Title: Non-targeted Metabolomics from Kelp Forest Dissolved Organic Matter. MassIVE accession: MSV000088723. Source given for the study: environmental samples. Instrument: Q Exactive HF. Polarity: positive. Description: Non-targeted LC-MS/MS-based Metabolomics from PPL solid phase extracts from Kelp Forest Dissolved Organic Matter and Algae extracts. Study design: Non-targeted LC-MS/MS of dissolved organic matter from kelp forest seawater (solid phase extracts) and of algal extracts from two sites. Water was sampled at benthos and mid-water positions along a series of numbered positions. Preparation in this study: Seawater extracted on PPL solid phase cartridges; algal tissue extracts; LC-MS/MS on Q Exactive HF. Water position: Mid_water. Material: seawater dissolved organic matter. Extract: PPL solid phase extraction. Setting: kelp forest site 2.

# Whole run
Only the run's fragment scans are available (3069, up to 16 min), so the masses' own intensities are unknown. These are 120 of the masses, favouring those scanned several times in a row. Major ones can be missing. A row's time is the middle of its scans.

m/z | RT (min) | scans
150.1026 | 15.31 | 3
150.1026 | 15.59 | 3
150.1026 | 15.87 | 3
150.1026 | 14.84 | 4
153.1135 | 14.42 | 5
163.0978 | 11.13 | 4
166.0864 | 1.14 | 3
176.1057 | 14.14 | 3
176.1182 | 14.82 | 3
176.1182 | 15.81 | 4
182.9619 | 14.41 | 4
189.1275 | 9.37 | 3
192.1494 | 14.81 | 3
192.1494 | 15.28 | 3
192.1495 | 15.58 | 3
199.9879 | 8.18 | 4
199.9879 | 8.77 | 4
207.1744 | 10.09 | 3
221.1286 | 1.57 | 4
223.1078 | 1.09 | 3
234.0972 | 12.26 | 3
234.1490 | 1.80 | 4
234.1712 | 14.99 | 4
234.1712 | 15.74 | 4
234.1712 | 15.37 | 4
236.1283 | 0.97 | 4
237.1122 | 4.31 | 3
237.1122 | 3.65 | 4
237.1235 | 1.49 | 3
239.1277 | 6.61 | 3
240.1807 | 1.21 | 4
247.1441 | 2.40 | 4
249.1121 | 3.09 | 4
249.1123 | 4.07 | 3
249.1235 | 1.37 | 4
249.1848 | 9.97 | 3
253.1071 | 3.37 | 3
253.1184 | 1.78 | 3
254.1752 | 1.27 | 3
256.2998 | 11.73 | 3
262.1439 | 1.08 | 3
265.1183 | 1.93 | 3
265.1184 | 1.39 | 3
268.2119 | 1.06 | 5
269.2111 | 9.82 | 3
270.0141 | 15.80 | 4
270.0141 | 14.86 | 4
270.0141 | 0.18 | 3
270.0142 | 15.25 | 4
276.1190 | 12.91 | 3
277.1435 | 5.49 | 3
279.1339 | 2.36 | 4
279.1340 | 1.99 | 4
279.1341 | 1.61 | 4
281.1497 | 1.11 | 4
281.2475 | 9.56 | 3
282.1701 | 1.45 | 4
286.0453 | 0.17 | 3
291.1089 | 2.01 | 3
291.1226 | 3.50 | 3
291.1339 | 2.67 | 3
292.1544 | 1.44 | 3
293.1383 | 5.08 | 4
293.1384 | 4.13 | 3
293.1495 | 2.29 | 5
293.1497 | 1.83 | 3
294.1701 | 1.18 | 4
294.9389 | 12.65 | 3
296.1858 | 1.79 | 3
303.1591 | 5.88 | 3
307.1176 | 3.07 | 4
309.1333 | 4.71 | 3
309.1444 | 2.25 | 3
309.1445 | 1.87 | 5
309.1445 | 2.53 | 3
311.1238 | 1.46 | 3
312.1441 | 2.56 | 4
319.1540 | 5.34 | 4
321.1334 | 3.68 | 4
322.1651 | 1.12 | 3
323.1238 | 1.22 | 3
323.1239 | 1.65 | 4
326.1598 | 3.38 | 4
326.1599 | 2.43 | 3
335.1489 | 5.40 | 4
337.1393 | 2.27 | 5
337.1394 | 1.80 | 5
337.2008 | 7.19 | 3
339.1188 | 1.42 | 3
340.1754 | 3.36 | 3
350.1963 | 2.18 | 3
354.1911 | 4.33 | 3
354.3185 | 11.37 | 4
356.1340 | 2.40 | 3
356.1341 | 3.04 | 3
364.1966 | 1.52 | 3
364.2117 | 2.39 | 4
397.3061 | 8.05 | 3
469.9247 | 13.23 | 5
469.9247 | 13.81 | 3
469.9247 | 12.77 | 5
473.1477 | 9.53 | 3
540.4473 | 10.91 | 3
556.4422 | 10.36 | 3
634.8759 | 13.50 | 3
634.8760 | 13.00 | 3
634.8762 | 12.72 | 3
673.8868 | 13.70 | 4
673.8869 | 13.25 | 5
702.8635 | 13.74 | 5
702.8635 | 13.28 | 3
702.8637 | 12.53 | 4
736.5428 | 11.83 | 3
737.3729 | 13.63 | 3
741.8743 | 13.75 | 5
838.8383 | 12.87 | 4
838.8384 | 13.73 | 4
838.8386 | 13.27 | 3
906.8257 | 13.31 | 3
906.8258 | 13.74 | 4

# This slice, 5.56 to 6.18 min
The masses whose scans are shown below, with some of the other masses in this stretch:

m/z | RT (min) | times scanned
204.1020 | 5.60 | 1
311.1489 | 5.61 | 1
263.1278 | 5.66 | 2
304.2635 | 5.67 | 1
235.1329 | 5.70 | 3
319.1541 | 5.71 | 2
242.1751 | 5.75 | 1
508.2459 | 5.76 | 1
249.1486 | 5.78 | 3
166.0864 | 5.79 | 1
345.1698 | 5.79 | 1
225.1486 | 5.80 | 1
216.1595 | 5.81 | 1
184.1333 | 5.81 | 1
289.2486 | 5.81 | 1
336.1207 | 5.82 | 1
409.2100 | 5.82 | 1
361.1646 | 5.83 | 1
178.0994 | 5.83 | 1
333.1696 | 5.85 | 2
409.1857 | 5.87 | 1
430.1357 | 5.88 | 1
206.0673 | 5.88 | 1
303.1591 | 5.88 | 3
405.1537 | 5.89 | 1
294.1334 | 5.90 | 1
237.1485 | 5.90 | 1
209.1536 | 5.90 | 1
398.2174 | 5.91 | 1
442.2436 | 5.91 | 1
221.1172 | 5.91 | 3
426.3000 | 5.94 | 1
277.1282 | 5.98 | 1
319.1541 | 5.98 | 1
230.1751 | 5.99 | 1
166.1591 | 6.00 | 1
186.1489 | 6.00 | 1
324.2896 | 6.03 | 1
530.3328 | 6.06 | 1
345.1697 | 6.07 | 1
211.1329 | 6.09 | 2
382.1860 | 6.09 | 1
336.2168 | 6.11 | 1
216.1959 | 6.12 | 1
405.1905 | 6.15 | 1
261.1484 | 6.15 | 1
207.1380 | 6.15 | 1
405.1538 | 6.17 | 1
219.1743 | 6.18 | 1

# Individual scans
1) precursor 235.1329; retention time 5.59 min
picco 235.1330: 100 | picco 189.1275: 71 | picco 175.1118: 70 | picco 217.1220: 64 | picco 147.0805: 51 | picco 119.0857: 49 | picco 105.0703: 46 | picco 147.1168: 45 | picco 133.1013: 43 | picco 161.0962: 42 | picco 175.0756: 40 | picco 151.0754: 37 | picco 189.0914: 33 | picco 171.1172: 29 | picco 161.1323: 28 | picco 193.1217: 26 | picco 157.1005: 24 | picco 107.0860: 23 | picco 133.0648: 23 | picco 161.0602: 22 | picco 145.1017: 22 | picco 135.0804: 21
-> Level 3: related to the [M+H-2H2O]+ ion of artemisinin, CC1CCC2C(C)C(=O)OC3OC4(C)CCC1C32OO4, with -C (-12.0000 Da). That gives C14H19O3+. The scaffold is a hypothesis.
Peak formulas, by exact mass:
235.1330 C14H19O3+ (precursor)
217.1220 C14H17O2+ (H2O lost)
189.1275 C13H17O+ (CH2O2 lost)
189.0914 C12H13O2+ (C2H6O lost)
175.1118 C12H15O+ (C2H4O2 lost)
171.1172 C13H15+ (CH2O2 + H2O lost)
161.1323 C12H17+ (C2H2O3 lost)
161.0962 C11H13O+ (C3H6O2 lost)
151.0754 C9H11O2+ (C5H8O lost)
147.1168 C11H15+ (C3H4O3 lost)
147.0805 C10H11O+ (C4H8O2 lost)
145.1017 C11H13+ (C3H6O3 lost)
135.0804 C9H11O+ (C5H8O2 lost)
133.1013 C10H13+ (C4H6O3 lost)
133.0648 C9H9O+ (C5H10O2 lost)
119.0857 C9H11+ (C5H8O3 lost)
107.0860 C8H11+ (C6H8O3 lost)
105.0703 C8H9+ (C6H10O3 lost)

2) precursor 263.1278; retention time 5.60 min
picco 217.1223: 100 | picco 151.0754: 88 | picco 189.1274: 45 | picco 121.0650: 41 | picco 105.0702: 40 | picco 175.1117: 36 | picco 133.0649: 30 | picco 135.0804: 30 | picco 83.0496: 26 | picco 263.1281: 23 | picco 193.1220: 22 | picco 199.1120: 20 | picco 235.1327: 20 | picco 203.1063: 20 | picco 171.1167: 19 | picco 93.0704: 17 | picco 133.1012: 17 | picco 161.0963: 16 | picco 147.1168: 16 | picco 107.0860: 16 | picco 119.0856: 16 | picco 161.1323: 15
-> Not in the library, but it fragments like 7alpha-Hydroxydehydrocostus lactone (C=C1CCC2(O)C(=C)C(=O)OC2C2C(=C)CCC12) offset by +15.9949 = +O. That gives C15H18O4 ([M+H]+). The scaffold is a hypothesis.
Peak formulas, by exact mass:
263.1281 C15H19O4+ (precursor)
235.1327 C14H19O3+ (CO lost)
217.1223 C14H17O2+ (CH2O2 lost)
203.1063 C13H15O2+ (C2H4O2 lost)
199.1120 C14H15O+ (CH2O2 + H2O lost)
193.1220 C12H17O2+ (C3H2O2 lost)
189.1274 C13H17O+ (C2H2O3 lost)
175.1117 C12H15O+ (C3H4O3 lost)
161.0963 C11H13O+ (C4H6O3 lost)
151.0754 C9H11O2+ (C6H8O2 lost)
147.1168 C11H15+ (C4H4O4 lost)
135.0804 C9H11O+ (C6H8O3 lost)
133.1012 C10H13+ (C5H6O4 lost)
133.0649 C9H9O+ (C6H10O3 lost)
121.0650 C8H9O+ (C7H10O3 lost)
119.0856 C9H11+ (C6H8O4 lost)
107.0860 C8H11+ (C7H8O4 lost)
105.0702 C8H9+ (C7H10O4 lost)
93.0704 C7H9+ (C8H10O4 lost)
83.0496 C5H7O+ (C10H12O3 lost)

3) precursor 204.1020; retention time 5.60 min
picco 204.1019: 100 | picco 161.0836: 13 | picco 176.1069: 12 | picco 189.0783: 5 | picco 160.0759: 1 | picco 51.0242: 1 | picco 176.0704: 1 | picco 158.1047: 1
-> The ion is C12H14NO2+.
Peak formulas, by exact mass:
204.1019 C12H14NO2+ (precursor)
189.0783 C11H11NO2+•
176.1069 C11H14NO+ (CO lost)
176.0704 C10H10NO2+ (C2H4 lost)
161.0836 C10H11NO+•
160.0759 C10H10NO+ (C2H4O lost)

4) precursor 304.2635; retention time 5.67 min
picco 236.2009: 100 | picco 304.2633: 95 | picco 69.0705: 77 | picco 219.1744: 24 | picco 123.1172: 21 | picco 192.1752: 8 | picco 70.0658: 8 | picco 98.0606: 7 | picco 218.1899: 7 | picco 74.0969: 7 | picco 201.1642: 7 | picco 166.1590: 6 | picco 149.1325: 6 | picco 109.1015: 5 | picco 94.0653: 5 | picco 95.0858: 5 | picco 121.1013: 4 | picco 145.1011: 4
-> C20H34NO+; most likely C20H33NO as [M+H]+. No structure assigned.
Peak formulas, by exact mass:
304.2633 C20H34NO+ (precursor)
236.2009 C15H26NO+ (C5H8 lost)
219.1744 C15H23O+ (C5H11N lost)
201.1642 C15H21+ (C5H13NO lost)
192.1752 C13H22N+ (C7H12O lost)
166.1590 C11H20N+ (C9H14O lost)
149.1325 C11H17+ (C9H17NO lost)
145.1011 C11H13+ (C9H21NO lost)
123.1172 C9H15+ (C11H19NO lost)
121.1013 C9H13+ (C11H21NO lost)
109.1015 C8H13+ (C12H21NO lost)
98.0606 C5H8NO+
95.0858 C7H11+
94.0653 C6H8N+
74.0969 C4H12N+
70.0658 C4H8N+
69.0705 C5H9+

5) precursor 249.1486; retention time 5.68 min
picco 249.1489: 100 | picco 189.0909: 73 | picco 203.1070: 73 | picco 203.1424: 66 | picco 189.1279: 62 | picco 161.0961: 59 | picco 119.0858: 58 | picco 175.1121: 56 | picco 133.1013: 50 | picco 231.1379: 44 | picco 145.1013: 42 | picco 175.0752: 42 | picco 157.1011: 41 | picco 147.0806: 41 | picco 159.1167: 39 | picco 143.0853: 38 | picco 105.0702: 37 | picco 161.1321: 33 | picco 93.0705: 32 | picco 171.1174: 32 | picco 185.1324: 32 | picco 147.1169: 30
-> C15H21O3+; most likely C15H20O3 as [M+H]+. No structure assigned.
Peak formulas, by exact mass:
249.1489 C15H21O3+ (precursor)
231.1379 C15H19O2+ (H2O lost)
203.1070 C13H15O2+ (C2H6O lost)
189.1279 C13H17O+ (C2H4O2 lost)
189.0909 C12H13O2+ (C3H8O lost)
185.1324 C14H17+ (CH2O2 + H2O lost)
175.1121 C12H15O+ (C3H6O2 lost)
175.0752 C11H11O2+ (C4H10O lost)
171.1174 C13H15+ (C2H6O3 lost)
161.1321 C12H17+ (C3H4O3 lost)
161.0961 C11H13O+ (C4H8O2 lost)
159.1167 C12H15+ (C3H6O3 lost)
157.1011 C12H13+ (C3H8O3 lost)
147.1169 C11H15+ (C4H6O3 lost)
147.0806 C10H11O+ (C5H10O2 lost)
145.1013 C11H13+ (C4H8O3 lost)
143.0853 C11H11+ (C4H10O3 lost)
133.1013 C10H13+ (C5H8O3 lost)
119.0858 C9H11+ (C6H10O3 lost)
105.0702 C8H9+ (C7H12O3 lost)
93.0705 C7H9+ (C8H12O3 lost)

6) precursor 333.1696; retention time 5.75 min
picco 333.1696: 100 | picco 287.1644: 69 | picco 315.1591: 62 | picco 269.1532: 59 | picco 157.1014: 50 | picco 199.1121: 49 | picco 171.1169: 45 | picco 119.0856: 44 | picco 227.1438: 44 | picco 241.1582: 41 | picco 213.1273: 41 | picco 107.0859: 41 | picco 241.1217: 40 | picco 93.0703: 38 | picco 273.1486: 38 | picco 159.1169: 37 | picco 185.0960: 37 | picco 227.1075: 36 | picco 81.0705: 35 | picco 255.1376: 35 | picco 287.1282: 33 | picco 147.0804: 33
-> The ion is C19H25O5+.
Peak formulas, by exact mass:
333.1696 C19H25O5+ (precursor)
315.1591 C19H23O4+ (H2O lost)
287.1644 C18H23O3+ (CH2O2 lost)
287.1282 C17H19O4+ (C2H6O lost)
273.1486 C17H21O3+ (C2H4O2 lost)
227.1438 C16H19O+ (C3H6O4 lost)
227.1075 C15H15O2+ (C4H10O3 lost)
213.1273 C15H17O+ (C4H8O4 lost)
199.1121 C14H15O+ (C5H10O4 lost)
185.0960 C13H13O+ (C6H12O4 lost)
171.1169 C13H15+ (C6H10O5 lost)
159.1169 C12H15+ (C7H10O5 lost)
157.1014 C12H13+ (C7H12O5 lost)
147.0804 C10H11O+ (C9H14O4 lost)
119.0856 C9H11+
107.0859 C8H11+
93.0703 C7H9+
81.0705 C6H9+

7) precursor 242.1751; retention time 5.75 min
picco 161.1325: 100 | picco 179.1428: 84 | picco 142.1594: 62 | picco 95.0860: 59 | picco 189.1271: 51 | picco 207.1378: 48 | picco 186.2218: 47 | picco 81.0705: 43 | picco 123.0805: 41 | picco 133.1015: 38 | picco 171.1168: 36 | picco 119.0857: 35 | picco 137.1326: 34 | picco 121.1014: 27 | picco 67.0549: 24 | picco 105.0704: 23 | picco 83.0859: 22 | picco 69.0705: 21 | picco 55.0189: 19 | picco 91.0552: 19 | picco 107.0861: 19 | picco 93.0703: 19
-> The ion is C13H24NO3+.
Peak formulas, by exact mass:
207.1378 C13H19O2+ (H2O + NH3 lost)
189.1271 C13H17O+ (2 H2O + NH3 lost)
179.1428 C12H19O+ (CH5NO2 lost)
171.1168 C13H15+
161.1325 C12H17+
142.1594 C9H20N+ (C4H4O3 lost)
137.1326 C10H17+ (C3H7NO3 lost)
133.1015 C10H13+
123.0805 C8H11O+ (C5H13NO2 lost)
121.1014 C9H13+ (C4H11NO3 lost)
119.0857 C9H11+
107.0861 C8H11+ (C5H13NO3 lost)
105.0704 C8H9+
95.0860 C7H11+ (C6H13NO3 lost)
93.0703 C7H9+ (C6H15NO3 lost)
91.0552 C7H7+
83.0859 C6H11+ (C7H13NO3 lost)
81.0705 C6H9+ (C7H15NO3 lost)
69.0705 C5H9+ (C8H15NO3 lost)
67.0549 C5H7+ (C8H17NO3 lost)
55.0189 C3H3O+ (C10H21NO2 lost)

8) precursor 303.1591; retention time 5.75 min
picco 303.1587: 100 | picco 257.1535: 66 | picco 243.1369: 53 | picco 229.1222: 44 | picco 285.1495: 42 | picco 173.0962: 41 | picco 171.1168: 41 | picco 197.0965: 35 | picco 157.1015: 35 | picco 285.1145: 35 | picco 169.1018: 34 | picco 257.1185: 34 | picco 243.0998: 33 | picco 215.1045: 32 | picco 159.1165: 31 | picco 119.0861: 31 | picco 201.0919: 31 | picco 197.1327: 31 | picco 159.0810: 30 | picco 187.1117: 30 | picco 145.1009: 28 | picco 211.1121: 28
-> The ion is C18H23O4+.
Peak formulas, by exact mass:
303.1587 C18H23O4+ (precursor)
285.1495 C18H21O3+ (H2O lost)
257.1535 C17H21O2+ (CH2O2 lost)
257.1185 C16H17O3+ (C2H6O lost)
229.1222 C15H17O2+ (C3H6O2 lost)
211.1121 C15H15O+ (C3H8O3 lost)
201.0919 C13H13O2+ (C5H10O2 lost)
197.1327 C15H17+ (C3H6O4 lost)
197.0965 C14H13O+ (C4H10O3 lost)
187.1117 C13H15O+ (C5H8O3 lost)
173.0962 C12H13O+ (C6H10O3 lost)
171.1168 C13H15+ (C5H8O4 lost)
169.1018 C13H13+ (C5H10O4 lost)
159.1165 C12H15+ (C6H8O4 lost)
159.0810 C11H11O+ (C7H12O3 lost)
157.1015 C12H13+ (C6H10O4 lost)
145.1009 C11H13+ (C7H10O4 lost)
119.0861 C9H11+ (C9H12O4 lost)

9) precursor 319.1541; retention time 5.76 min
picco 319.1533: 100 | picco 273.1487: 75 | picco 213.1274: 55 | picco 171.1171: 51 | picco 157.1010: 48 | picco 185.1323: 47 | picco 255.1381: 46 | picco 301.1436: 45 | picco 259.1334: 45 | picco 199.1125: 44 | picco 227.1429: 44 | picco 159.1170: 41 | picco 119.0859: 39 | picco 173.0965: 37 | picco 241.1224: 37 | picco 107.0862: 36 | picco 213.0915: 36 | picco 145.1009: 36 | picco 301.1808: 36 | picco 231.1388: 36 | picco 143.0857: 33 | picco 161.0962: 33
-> C18H23O5+; most likely C18H22O5 as [M+H]+. No structure assigned.
Peak formulas, by exact mass:
319.1533 C18H23O5+ (precursor)
301.1436 C18H21O4+ (H2O lost)
273.1487 C17H21O3+ (CH2O2 lost)
259.1334 C16H19O3+ (C2H4O2 lost)
255.1381 C17H19O2+ (CH2O2 + H2O lost)
241.1224 C16H17O2+ (C2H6O3 lost)
231.1388 C15H19O2+ (C3H4O3 lost)
227.1429 C16H19O+ (C2H4O4 lost)
213.1274 C15H17O+ (C3H6O4 lost)
213.0915 C14H13O2+ (C4H10O3 lost)
199.1125 C14H15O+ (C4H8O4 lost)
185.1323 C14H17+ (C4H6O5 lost)
173.0965 C12H13O+ (C6H10O4 lost)
171.1171 C13H15+ (C5H8O5 lost)
161.0962 C11H13O+ (C7H10O4 lost)
159.1170 C12H15+ (C6H8O5 lost)
157.1010 C12H13+ (C6H10O5 lost)
145.1009 C11H13+ (C7H10O5 lost)
143.0857 C11H11+ (C7H12O5 lost)
119.0859 C9H11+
107.0862 C8H11+

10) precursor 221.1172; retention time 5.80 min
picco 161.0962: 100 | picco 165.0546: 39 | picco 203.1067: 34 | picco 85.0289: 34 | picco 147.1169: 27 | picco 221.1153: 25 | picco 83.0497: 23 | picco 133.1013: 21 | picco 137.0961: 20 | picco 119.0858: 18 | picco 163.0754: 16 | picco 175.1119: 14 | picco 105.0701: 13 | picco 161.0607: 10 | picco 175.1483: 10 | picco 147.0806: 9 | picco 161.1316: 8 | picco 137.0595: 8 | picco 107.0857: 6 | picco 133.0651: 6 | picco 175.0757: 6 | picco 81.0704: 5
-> The ion is C13H17O3+.
Peak formulas, by exact mass:
221.1153 C13H17O3+ (precursor)
203.1067 C13H15O2+ (H2O lost)
175.1119 C12H15O+ (CH2O2 lost)
175.0757 C11H11O2+ (C2H6O lost)
165.0546 C9H9O3+ (C4H8 lost)
163.0754 C10H11O2+ (C3H6O lost)
161.0962 C11H13O+ (C2H4O2 lost)
161.0607 C10H9O2+ (C3H8O lost)
147.1169 C11H15+ (C2H2O3 lost)
147.0806 C10H11O+ (C3H6O2 lost)
137.0961 C9H13O+ (C4H4O2 lost)
137.0595 C8H9O2+ (C5H8O lost)
133.1013 C10H13+ (C3H4O3 lost)
133.0651 C9H9O+ (C4H8O2 lost)
119.0858 C9H11+ (C4H6O3 lost)
107.0857 C8H11+ (C5H6O3 lost)
105.0701 C8H9+ (C5H8O3 lost)
85.0289 C4H5O2+ (C9H12O lost)
83.0497 C5H7O+ (C8H10O2 lost)
81.0704 C6H9+ (C7H8O3 lost)

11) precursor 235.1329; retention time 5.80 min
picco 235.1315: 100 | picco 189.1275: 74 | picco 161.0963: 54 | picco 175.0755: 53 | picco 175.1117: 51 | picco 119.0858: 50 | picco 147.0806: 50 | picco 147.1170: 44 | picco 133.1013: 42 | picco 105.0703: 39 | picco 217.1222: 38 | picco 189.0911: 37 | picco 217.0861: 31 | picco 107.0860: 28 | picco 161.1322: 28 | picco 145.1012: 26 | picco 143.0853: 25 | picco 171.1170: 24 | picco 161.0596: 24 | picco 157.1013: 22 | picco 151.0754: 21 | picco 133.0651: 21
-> Level 3: related to the [M+H-2H2O]+ ion of artemisinin, CC1CCC2C(C)C(=O)OC3OC4(C)CCC1C32OO4, with -C (-12.0000 Da). That gives C14H19O3+. Treat the relationship as a lead only.
Peak formulas, by exact mass:
235.1315 C14H19O3+ (precursor)
217.1222 C14H17O2+ (H2O lost)
189.1275 C13H17O+ (CH2O2 lost)
189.0911 C12H13O2+ (C2H6O lost)
175.1117 C12H15O+ (C2H4O2 lost)
171.1170 C13H15+ (CH2O2 + H2O lost)
161.1322 C12H17+ (C2H2O3 lost)
161.0963 C11H13O+ (C3H6O2 lost)
151.0754 C9H11O2+ (C5H8O lost)
147.1170 C11H15+ (C3H4O3 lost)
147.0806 C10H11O+ (C4H8O2 lost)
145.1012 C11H13+ (C3H6O3 lost)
143.0853 C11H11+ (C3H8O3 lost)
133.1013 C10H13+ (C4H6O3 lost)
133.0651 C9H9O+ (C5H10O2 lost)
119.0858 C9H11+ (C5H8O3 lost)
107.0860 C8H11+ (C6H8O3 lost)
105.0703 C8H9+ (C6H10O3 lost)

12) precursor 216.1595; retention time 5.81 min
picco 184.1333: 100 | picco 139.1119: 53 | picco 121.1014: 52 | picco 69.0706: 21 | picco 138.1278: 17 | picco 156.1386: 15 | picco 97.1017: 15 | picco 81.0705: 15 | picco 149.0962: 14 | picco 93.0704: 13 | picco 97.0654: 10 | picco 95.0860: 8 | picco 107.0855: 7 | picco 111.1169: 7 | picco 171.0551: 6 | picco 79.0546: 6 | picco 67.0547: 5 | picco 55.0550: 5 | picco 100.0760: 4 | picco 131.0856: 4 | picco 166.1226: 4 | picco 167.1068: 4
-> C11H22NO3+; most likely C11H21NO3 as [M+H]+. No structure assigned. Likely class: Fatty Acyls.
Peak formulas, by exact mass:
184.1333 C10H18NO2+ (CH4O lost)
167.1068 C10H15O2+
166.1226 C10H16NO+
156.1386 C9H18NO+ (C2H4O2 lost)
149.0962 C10H13O+
139.1119 C9H15O+ (C2H7NO2 lost)
138.1278 C9H16N+ (C2H6O3 lost)
131.0856 C10H11+
121.1014 C9H13+
111.1169 C8H15+ (C3H7NO3 lost)
107.0855 C8H11+
100.0760 C5H10NO+ (C6H12O2 lost)
97.1017 C7H13+ (C4H9NO3 lost)
97.0654 C6H9O+ (C5H13NO2 lost)
95.0860 C7H11+ (C4H11NO3 lost)
93.0704 C7H9+
81.0705 C6H9+ (C5H13NO3 lost)
79.0546 C6H7+
69.0706 C5H9+ (C6H13NO3 lost)
67.0547 C5H7+ (C6H15NO3 lost)
55.0550 C4H7+ (C7H15NO3 lost)

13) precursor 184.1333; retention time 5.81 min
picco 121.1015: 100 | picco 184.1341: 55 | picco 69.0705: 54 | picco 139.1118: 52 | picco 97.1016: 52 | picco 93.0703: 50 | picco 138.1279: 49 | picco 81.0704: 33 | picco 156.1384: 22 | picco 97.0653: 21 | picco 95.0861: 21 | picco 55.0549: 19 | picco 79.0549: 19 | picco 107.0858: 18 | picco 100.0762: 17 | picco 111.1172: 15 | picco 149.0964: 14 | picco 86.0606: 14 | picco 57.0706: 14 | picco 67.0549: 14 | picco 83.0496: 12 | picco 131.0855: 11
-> The ion is C10H18NO2+.
Peak formulas, by exact mass:
184.1341 C10H18NO2+ (precursor)
156.1384 C9H18NO+ (CO lost)
149.0964 C10H13O+ (H2O + NH3 lost)
139.1118 C9H15O+ (CH3NO lost)
138.1279 C9H16N+ (CH2O2 lost)
131.0855 C10H11+ (2 H2O + NH3 lost)
121.1015 C9H13+ (CH5NO2 lost)
111.1172 C8H15+ (C2H3NO2 lost)
107.0858 C8H11+ (C2H7NO2 lost)
100.0762 C5H10NO+ (C5H8O lost)
97.1016 C7H13+ (C3H5NO2 lost)
97.0653 C6H9O+ (C4H9NO lost)
95.0861 C7H11+ (C3H7NO2 lost)
93.0703 C7H9+ (C3H9NO2 lost)
86.0606 C4H8NO+ (C6H10O lost)
83.0496 C5H7O+ (C5H11NO lost)
81.0704 C6H9+ (C4H9NO2 lost)
79.0549 C6H7+ (C4H11NO2 lost)
69.0705 C5H9+ (C5H9NO2 lost)
67.0549 C5H7+ (C5H11NO2 lost)
57.0706 C4H9+ (C6H9NO2 lost)
55.0549 C4H7+ (C6H11NO2 lost)

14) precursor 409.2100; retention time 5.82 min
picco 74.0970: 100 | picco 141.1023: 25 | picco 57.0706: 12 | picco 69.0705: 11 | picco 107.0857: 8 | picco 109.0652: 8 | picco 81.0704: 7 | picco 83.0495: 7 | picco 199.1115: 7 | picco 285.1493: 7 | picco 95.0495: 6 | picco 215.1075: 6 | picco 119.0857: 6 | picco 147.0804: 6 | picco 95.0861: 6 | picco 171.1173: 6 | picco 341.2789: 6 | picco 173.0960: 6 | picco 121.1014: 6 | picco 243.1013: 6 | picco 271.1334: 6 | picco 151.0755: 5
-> By mass alone: 171.1173 C13H15+, 147.0804 C10H11O+, 141.1023 C7H13N2O+, 121.1014 C9H13+, 119.0857 C9H11+, 109.0652 C7H9O+, 107.0857 C8H11+, 95.0861 C7H11+, 95.0495 C6H7O+, 83.0495 C5H7O+, 81.0704 C6H9+, 74.0970 C4H12N+, 69.0705 C5H9+. No confident formula. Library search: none.

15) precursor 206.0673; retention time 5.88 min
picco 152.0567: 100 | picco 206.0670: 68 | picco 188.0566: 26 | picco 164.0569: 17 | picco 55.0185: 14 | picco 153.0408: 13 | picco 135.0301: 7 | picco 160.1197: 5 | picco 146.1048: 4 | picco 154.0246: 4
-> C8H8N5O2+; most likely C8H7N5O2 as [M+H]+. No structure assigned. Likely class: Imidazopyrimidines.
Peak formulas, by exact mass:
206.0670 C8H8N5O2+ (precursor)
188.0566 C8H6N5O+ (H2O lost)
164.0569 C6H6N5O+ (C2H2O lost)
153.0408 C5H5N4O2+ (C3H3N lost)
152.0567 C5H6N5O+ (C3H2O lost)
135.0301 C5H3N4O+ (C3H5NO lost)
55.0185 C3H3O+ (C5H5N5O lost)
Structure candidates for C8H7N5O2 [M+H]+, most likely first:
0.10 N-(6-oxo-1,7-dihydropurin-2-yl)prop-2-enamide, C=CC(=O)Nc1nc2nc[nH]c2c(=O)[nH]1
0.04 3-[(6-oxo-1,7-dihydropurin-2-yl)amino]prop-2-enal, O=CC=CNc1nc2nc[nH]c2c(=O)[nH]1
0.86 none of these

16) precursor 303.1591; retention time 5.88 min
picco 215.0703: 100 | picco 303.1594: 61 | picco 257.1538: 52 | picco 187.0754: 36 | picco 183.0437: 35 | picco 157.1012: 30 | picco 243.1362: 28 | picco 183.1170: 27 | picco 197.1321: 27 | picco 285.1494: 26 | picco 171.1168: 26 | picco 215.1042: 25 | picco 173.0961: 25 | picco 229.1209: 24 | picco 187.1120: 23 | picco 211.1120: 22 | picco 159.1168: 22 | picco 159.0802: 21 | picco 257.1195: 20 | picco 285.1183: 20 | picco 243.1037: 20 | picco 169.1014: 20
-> The ion is C18H23O4+.
Peak formulas, by exact mass:
303.1594 C18H23O4+ (precursor)
285.1494 C18H21O3+ (H2O lost)
257.1538 C17H21O2+ (CH2O2 lost)
215.0703 C13H11O3+ (C5H12O lost)
211.1120 C15H15O+ (C3H8O3 lost)
197.1321 C15H17+ (C3H6O4 lost)
187.1120 C13H15O+ (C5H8O3 lost)
187.0754 C12H11O2+ (C6H12O2 lost)
183.1170 C14H15+ (C4H8O4 lost)
173.0961 C12H13O+ (C6H10O3 lost)
171.1168 C13H15+ (C5H8O4 lost)
169.1014 C13H13+ (C5H10O4 lost)
159.1168 C12H15+ (C6H8O4 lost)
159.0802 C11H11O+ (C7H12O3 lost)
157.1012 C12H13+ (C6H10O4 lost)

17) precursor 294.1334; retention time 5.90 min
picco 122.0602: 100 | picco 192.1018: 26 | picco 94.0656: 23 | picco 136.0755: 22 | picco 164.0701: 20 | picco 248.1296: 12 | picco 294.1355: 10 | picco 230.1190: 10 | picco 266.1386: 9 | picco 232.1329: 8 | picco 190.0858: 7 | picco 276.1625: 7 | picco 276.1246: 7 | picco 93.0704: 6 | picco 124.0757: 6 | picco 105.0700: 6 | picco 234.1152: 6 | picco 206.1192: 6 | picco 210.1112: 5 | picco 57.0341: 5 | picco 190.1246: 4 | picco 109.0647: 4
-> The ion is C15H20NO5+.
Peak formulas, by exact mass:
294.1355 C15H20NO5+ (precursor)
276.1246 C15H18NO4+ (H2O lost)
266.1386 C14H20NO4+ (CO lost)
248.1296 C14H18NO3+ (CH2O2 lost)
232.1329 C14H18NO2+ (CH2O3 lost)
230.1190 C14H16NO2+ (CH2O2 + H2O lost)
192.1018 C11H14NO2+ (C4H6O3 lost)
190.0858 C11H12NO2+ (C4H8O3 lost)
164.0701 C9H10NO2+ (C6H10O3 lost)
136.0755 C8H10NO+ (C7H10O4 lost)
124.0757 C7H10NO+ (C8H10O4 lost)
122.0602 C7H8NO+ (C8H12O4 lost)
109.0647 C7H9O+ (C8H11NO4 lost)
105.0700 C8H9+ (C7H11NO5 lost)
94.0656 C6H8N+
93.0704 C7H9+
57.0341 C3H5O+

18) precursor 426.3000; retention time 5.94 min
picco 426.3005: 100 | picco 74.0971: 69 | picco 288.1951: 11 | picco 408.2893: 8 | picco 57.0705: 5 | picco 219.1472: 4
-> The ion is C27H40NO3+.
Peak formulas, by exact mass:
426.3005 C27H40NO3+ (precursor)
74.0971 C4H12N+
57.0705 C4H9+

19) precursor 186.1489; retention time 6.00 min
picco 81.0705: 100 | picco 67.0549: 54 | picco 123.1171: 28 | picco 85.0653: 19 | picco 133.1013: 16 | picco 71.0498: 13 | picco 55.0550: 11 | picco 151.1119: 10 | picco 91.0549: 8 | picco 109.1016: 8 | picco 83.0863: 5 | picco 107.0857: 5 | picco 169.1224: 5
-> The ion is C10H20NO2+.
Peak formulas, by exact mass:
169.1224 C10H17O2+ (NH3 lost)
151.1119 C10H15O+ (H2O + NH3 lost)
133.1013 C10H13+ (2 H2O + NH3 lost)
123.1171 C9H15+ (CH5NO2 lost)
109.1016 C8H13+ (C2H7NO2 lost)
107.0857 C8H11+
91.0549 C7H7+
85.0653 C5H9O+ (C5H11NO lost)
83.0863 C6H11+ (C4H9NO2 lost)
81.0705 C6H9+ (C4H11NO2 lost)
71.0498 C4H7O+ (C6H13NO lost)
67.0549 C5H7+ (C5H13NO2 lost)
55.0550 C4H7+ (C6H13NO2 lost)

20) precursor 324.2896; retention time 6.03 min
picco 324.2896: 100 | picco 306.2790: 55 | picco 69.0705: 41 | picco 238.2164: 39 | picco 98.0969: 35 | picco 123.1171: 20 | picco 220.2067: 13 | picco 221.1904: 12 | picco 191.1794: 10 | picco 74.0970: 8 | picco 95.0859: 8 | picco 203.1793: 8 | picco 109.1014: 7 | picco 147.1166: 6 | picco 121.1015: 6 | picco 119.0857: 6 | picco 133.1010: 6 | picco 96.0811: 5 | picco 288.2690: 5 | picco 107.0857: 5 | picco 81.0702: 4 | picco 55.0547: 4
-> C20H38NO2+; most likely C20H37NO2 as [M+H]+. No structure assigned.
Peak formulas, by exact mass:
324.2896 C20H38NO2+ (precursor)
288.2690 C20H34N+ (2 H2O lost)
238.2164 C15H28NO+ (C5H10O lost)
221.1904 C15H25O+ (C5H13NO lost)
220.2067 C15H26N+ (C5H12O2 lost)
191.1794 C14H23+ (C6H15NO2 lost)
147.1166 C11H15+
133.1010 C10H13+
123.1171 C9H15+
121.1015 C9H13+
119.0857 C9H11+
109.1014 C8H13+
107.0857 C8H11+
98.0969 C6H12N+
96.0811 C6H10N+
95.0859 C7H11+
81.0702 C6H9+
74.0970 C4H12N+
69.0705 C5H9+
55.0547 C4H7+

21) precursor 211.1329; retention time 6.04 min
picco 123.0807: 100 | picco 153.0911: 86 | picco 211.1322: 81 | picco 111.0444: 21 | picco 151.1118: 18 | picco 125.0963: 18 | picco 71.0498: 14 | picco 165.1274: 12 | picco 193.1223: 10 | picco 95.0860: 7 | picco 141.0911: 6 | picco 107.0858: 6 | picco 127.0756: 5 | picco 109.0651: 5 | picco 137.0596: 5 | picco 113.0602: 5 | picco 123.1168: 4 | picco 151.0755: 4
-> The ion is C12H19O3+.
Peak formulas, by exact mass:
211.1322 C12H19O3+ (precursor)
193.1223 C12H17O2+ (H2O lost)
165.1274 C11H17O+ (CH2O2 lost)
153.0911 C9H13O2+ (C3H6O lost)
151.1118 C10H15O+ (C2H4O2 lost)
151.0755 C9H11O2+ (C3H8O lost)
141.0911 C8H13O2+ (C4H6O lost)
137.0596 C8H9O2+ (C4H10O lost)
127.0756 C7H11O2+ (C5H8O lost)
125.0963 C8H13O+ (C4H6O2 lost)
123.1168 C9H15+ (C3H4O3 lost)
123.0807 C8H11O+ (C4H8O2 lost)
113.0602 C6H9O2+ (C6H10O lost)
111.0444 C6H7O2+ (C6H12O lost)
109.0651 C7H9O+ (C5H10O2 lost)
107.0858 C8H11+ (C4H8O3 lost)
95.0860 C7H11+ (C5H8O3 lost)
71.0498 C4H7O+ (C8H12O2 lost)

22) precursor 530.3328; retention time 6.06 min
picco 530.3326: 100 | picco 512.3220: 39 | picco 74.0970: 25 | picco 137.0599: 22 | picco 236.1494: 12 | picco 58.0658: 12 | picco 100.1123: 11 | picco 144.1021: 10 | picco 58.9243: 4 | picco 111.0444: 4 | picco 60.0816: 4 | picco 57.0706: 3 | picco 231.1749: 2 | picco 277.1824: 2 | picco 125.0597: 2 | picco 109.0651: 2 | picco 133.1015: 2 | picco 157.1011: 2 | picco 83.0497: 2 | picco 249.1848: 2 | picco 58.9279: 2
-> Level 4: C27H47NO9 | [M+H]+.
Peak formulas, by exact mass:
530.3326 C27H48NO9+ (precursor)
512.3220 C27H46NO8+ (H2O lost)
249.1848 C16H25O2+
236.1494 C10H22NO5+
231.1749 C16H23O+
157.1011 C12H13+
144.1021 C7H14NO2+
137.0599 C8H9O2+
133.1015 C10H13+
125.0597 C7H9O2+
111.0444 C6H7O2+
109.0651 C7H9O+
100.1123 C6H14N+
83.0497 C5H7O+
74.0970 C4H12N+
60.0816 C3H10N+
58.0658 C3H8N+
57.0706 C4H9+

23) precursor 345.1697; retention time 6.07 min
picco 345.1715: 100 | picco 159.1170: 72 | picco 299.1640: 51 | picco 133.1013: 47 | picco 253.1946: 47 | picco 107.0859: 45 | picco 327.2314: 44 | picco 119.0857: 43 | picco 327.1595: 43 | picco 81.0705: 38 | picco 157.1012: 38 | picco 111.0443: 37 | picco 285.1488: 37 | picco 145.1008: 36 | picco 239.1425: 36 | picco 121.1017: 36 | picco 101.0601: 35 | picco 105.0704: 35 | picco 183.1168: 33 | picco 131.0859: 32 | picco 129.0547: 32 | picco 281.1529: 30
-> The ion is C20H25O5+.
Peak formulas, by exact mass:
345.1715 C20H25O5+ (precursor)
327.1595 C20H23O4+ (H2O lost)
299.1640 C19H23O3+ (CH2O2 lost)
285.1488 C18H21O3+ (C2H4O2 lost)
183.1168 C14H15+ (C6H10O5 lost)
159.1170 C12H15+ (C8H10O5 lost)
157.1012 C12H13+ (C8H12O5 lost)
145.1008 C11H13+
133.1013 C10H13+
131.0859 C10H11+
129.0547 C6H9O3+
121.1017 C9H13+
119.0857 C9H11+
111.0443 C6H7O2+
107.0859 C8H11+
105.0704 C8H9+
101.0601 C5H9O2+
81.0705 C6H9+

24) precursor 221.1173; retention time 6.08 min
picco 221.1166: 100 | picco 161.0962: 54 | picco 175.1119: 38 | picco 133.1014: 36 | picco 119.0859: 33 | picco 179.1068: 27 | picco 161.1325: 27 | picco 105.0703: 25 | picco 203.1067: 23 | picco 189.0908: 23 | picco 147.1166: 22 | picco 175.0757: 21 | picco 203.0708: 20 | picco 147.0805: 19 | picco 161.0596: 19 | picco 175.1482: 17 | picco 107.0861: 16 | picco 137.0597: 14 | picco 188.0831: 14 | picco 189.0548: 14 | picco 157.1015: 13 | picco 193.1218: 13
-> The ion is C13H17O3+.
Peak formulas, by exact mass:
221.1166 C13H17O3+ (precursor)
203.1067 C13H15O2+ (H2O lost)
189.0908 C12H13O2+ (CH4O lost)
188.0831 C12H12O2+•
179.1068 C11H15O2+ (C2H2O lost)
175.1119 C12H15O+ (CH2O2 lost)
175.0757 C11H11O2+ (C2H6O lost)
161.0962 C11H13O+ (C2H4O2 lost)
161.0596 C10H9O2+ (C3H8O lost)
157.1015 C12H13+ (CH2O2 + H2O lost)
147.1166 C11H15+ (C2H2O3 lost)
147.0805 C10H11O+ (C3H6O2 lost)
137.0597 C8H9O2+ (C5H8O lost)
133.1014 C10H13+ (C3H4O3 lost)
119.0859 C9H11+ (C4H6O3 lost)
107.0861 C8H11+ (C5H6O3 lost)
105.0703 C8H9+ (C5H8O3 lost)

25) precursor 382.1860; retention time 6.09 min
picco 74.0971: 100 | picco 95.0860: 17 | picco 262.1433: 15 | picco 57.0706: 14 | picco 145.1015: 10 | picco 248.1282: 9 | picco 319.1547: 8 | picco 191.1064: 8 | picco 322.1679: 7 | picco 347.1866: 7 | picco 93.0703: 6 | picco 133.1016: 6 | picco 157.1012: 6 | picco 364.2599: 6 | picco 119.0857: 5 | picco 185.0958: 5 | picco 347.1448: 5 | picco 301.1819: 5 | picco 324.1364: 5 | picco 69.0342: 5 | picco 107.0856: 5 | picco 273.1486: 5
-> The ion is C19H28NO7+.
Peak formulas, by exact mass:
319.1547 C18H23O5+ (CH5NO2 lost)
273.1486 C17H21O3+ (C2H7NO4 lost)
248.1282 C14H18NO3+ (C5H10O4 lost)
191.1064 C12H15O2+ (C7H13NO5 lost)
185.0958 C13H13O+ (C6H15NO6 lost)
157.1012 C12H13+
145.1015 C11H13+
133.1016 C10H13+
119.0857 C9H11+
107.0856 C8H11+
95.0860 C7H11+
93.0703 C7H9+
74.0971 C4H12N+
69.0342 C4H5O+
57.0706 C4H9+

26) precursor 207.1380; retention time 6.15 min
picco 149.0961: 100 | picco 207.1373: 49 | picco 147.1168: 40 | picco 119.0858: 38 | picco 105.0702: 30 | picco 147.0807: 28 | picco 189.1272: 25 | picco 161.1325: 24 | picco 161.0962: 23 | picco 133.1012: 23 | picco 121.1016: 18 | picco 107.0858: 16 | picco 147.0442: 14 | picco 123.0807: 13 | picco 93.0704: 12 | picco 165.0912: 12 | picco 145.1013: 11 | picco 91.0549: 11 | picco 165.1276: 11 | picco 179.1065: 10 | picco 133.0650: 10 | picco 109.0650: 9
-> C13H19O2+; most likely C13H18O2 as [M+H]+. No structure assigned.
Peak formulas, by exact mass:
207.1373 C13H19O2+ (precursor)
189.1272 C13H17O+ (H2O lost)
179.1065 C11H15O2+ (C2H4 lost)
165.1276 C11H17O+ (C2H2O lost)
165.0912 C10H13O2+ (C3H6 lost)
161.1325 C12H17+ (CH2O2 lost)
161.0962 C11H13O+ (C2H6O lost)
149.0961 C10H13O+ (C3H6O lost)
147.1168 C11H15+ (C2H4O2 lost)
147.0807 C10H11O+ (C3H8O lost)
145.1013 C11H13+ (C2H6O2 lost)
133.1012 C10H13+ (C3H6O2 lost)
133.0650 C9H9O+ (C4H10O lost)
123.0807 C8H11O+ (C5H8O lost)
121.1016 C9H13+ (C4H6O2 lost)
119.0858 C9H11+ (C4H8O2 lost)
109.0650 C7H9O+ (C6H10O lost)
107.0858 C8H11+ (C5H8O2 lost)
105.0702 C8H9+ (C5H10O2 lost)
93.0704 C7H9+ (C6H10O2 lost)
91.0549 C7H7+ (C6H12O2 lost)
Structure candidates for C13H18O2 [M+H]+, most likely first:
0.07 4-Oxo-b-ionone, CC(=O)C=CC1=C(C)C(=O)CCC1(C)C
0.06 CC1=CCC2(O1)C(C)=CC(=O)CC2(C)C
0.05 3,5,5-trimethyl-4-[(E)-3-oxobut-1-enyl]cyclohex-3-en-1-one, CC(=O)C=CC1=C(C)CC(=O)CC1(C)C
0.82 none of these

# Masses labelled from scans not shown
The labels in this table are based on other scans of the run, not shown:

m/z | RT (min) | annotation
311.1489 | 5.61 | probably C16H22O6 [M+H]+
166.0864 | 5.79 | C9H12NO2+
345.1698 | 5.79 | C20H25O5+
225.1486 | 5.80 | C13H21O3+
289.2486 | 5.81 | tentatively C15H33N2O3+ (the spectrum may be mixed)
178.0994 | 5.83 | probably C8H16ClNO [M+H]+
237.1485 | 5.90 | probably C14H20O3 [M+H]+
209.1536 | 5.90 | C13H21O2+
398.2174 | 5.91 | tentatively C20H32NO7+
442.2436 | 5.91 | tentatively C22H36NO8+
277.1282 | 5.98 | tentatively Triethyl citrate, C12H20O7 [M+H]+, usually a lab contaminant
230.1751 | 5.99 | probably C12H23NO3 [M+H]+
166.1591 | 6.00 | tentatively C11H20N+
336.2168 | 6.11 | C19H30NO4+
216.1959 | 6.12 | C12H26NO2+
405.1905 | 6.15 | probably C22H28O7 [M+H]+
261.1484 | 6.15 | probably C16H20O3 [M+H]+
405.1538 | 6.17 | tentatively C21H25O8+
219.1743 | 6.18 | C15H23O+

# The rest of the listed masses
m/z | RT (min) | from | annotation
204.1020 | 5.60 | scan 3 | C12H14NO2+
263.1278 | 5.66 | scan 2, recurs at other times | probably C15H18O4 [M+H]+ (perhaps background, or a peak's tail)
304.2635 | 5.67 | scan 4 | probably C20H33NO [M+H]+
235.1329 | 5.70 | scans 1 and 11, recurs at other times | C14H19O3+ (perhaps background, or a peak's tail)
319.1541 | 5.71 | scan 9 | probably C18H22O5 [M+H]+
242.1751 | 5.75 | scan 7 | C13H24NO3+
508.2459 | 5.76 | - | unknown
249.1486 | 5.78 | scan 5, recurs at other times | probably C15H20O3 [M+H]+ (perhaps background, or a peak's tail)
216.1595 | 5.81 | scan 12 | probably C11H21NO3 [M+H]+
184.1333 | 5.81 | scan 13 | C10H18NO2+
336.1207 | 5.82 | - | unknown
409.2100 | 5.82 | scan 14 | unknown
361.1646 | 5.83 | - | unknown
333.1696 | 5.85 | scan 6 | C19H25O5+
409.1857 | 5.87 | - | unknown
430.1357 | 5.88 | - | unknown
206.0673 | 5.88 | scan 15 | probably C8H7N5O2 [M+H]+
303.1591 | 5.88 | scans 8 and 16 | C18H23O4+
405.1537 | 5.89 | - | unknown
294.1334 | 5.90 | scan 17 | C15H20NO5+
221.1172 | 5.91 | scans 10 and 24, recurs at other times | C13H17O3+ (perhaps background, or a peak's tail)
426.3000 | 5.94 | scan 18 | C27H40NO3+
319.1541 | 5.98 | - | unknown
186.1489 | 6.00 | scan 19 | C10H20NO2+
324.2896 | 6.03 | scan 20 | probably C20H37NO2 [M+H]+
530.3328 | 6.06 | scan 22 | probably C27H47NO9 [M+H]+
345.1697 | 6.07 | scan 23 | C20H25O5+
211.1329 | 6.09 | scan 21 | C12H19O3+
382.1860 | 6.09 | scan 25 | C19H28NO7+
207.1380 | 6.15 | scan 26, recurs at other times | probably C13H18O2 [M+H]+ (perhaps background, or a peak's tail)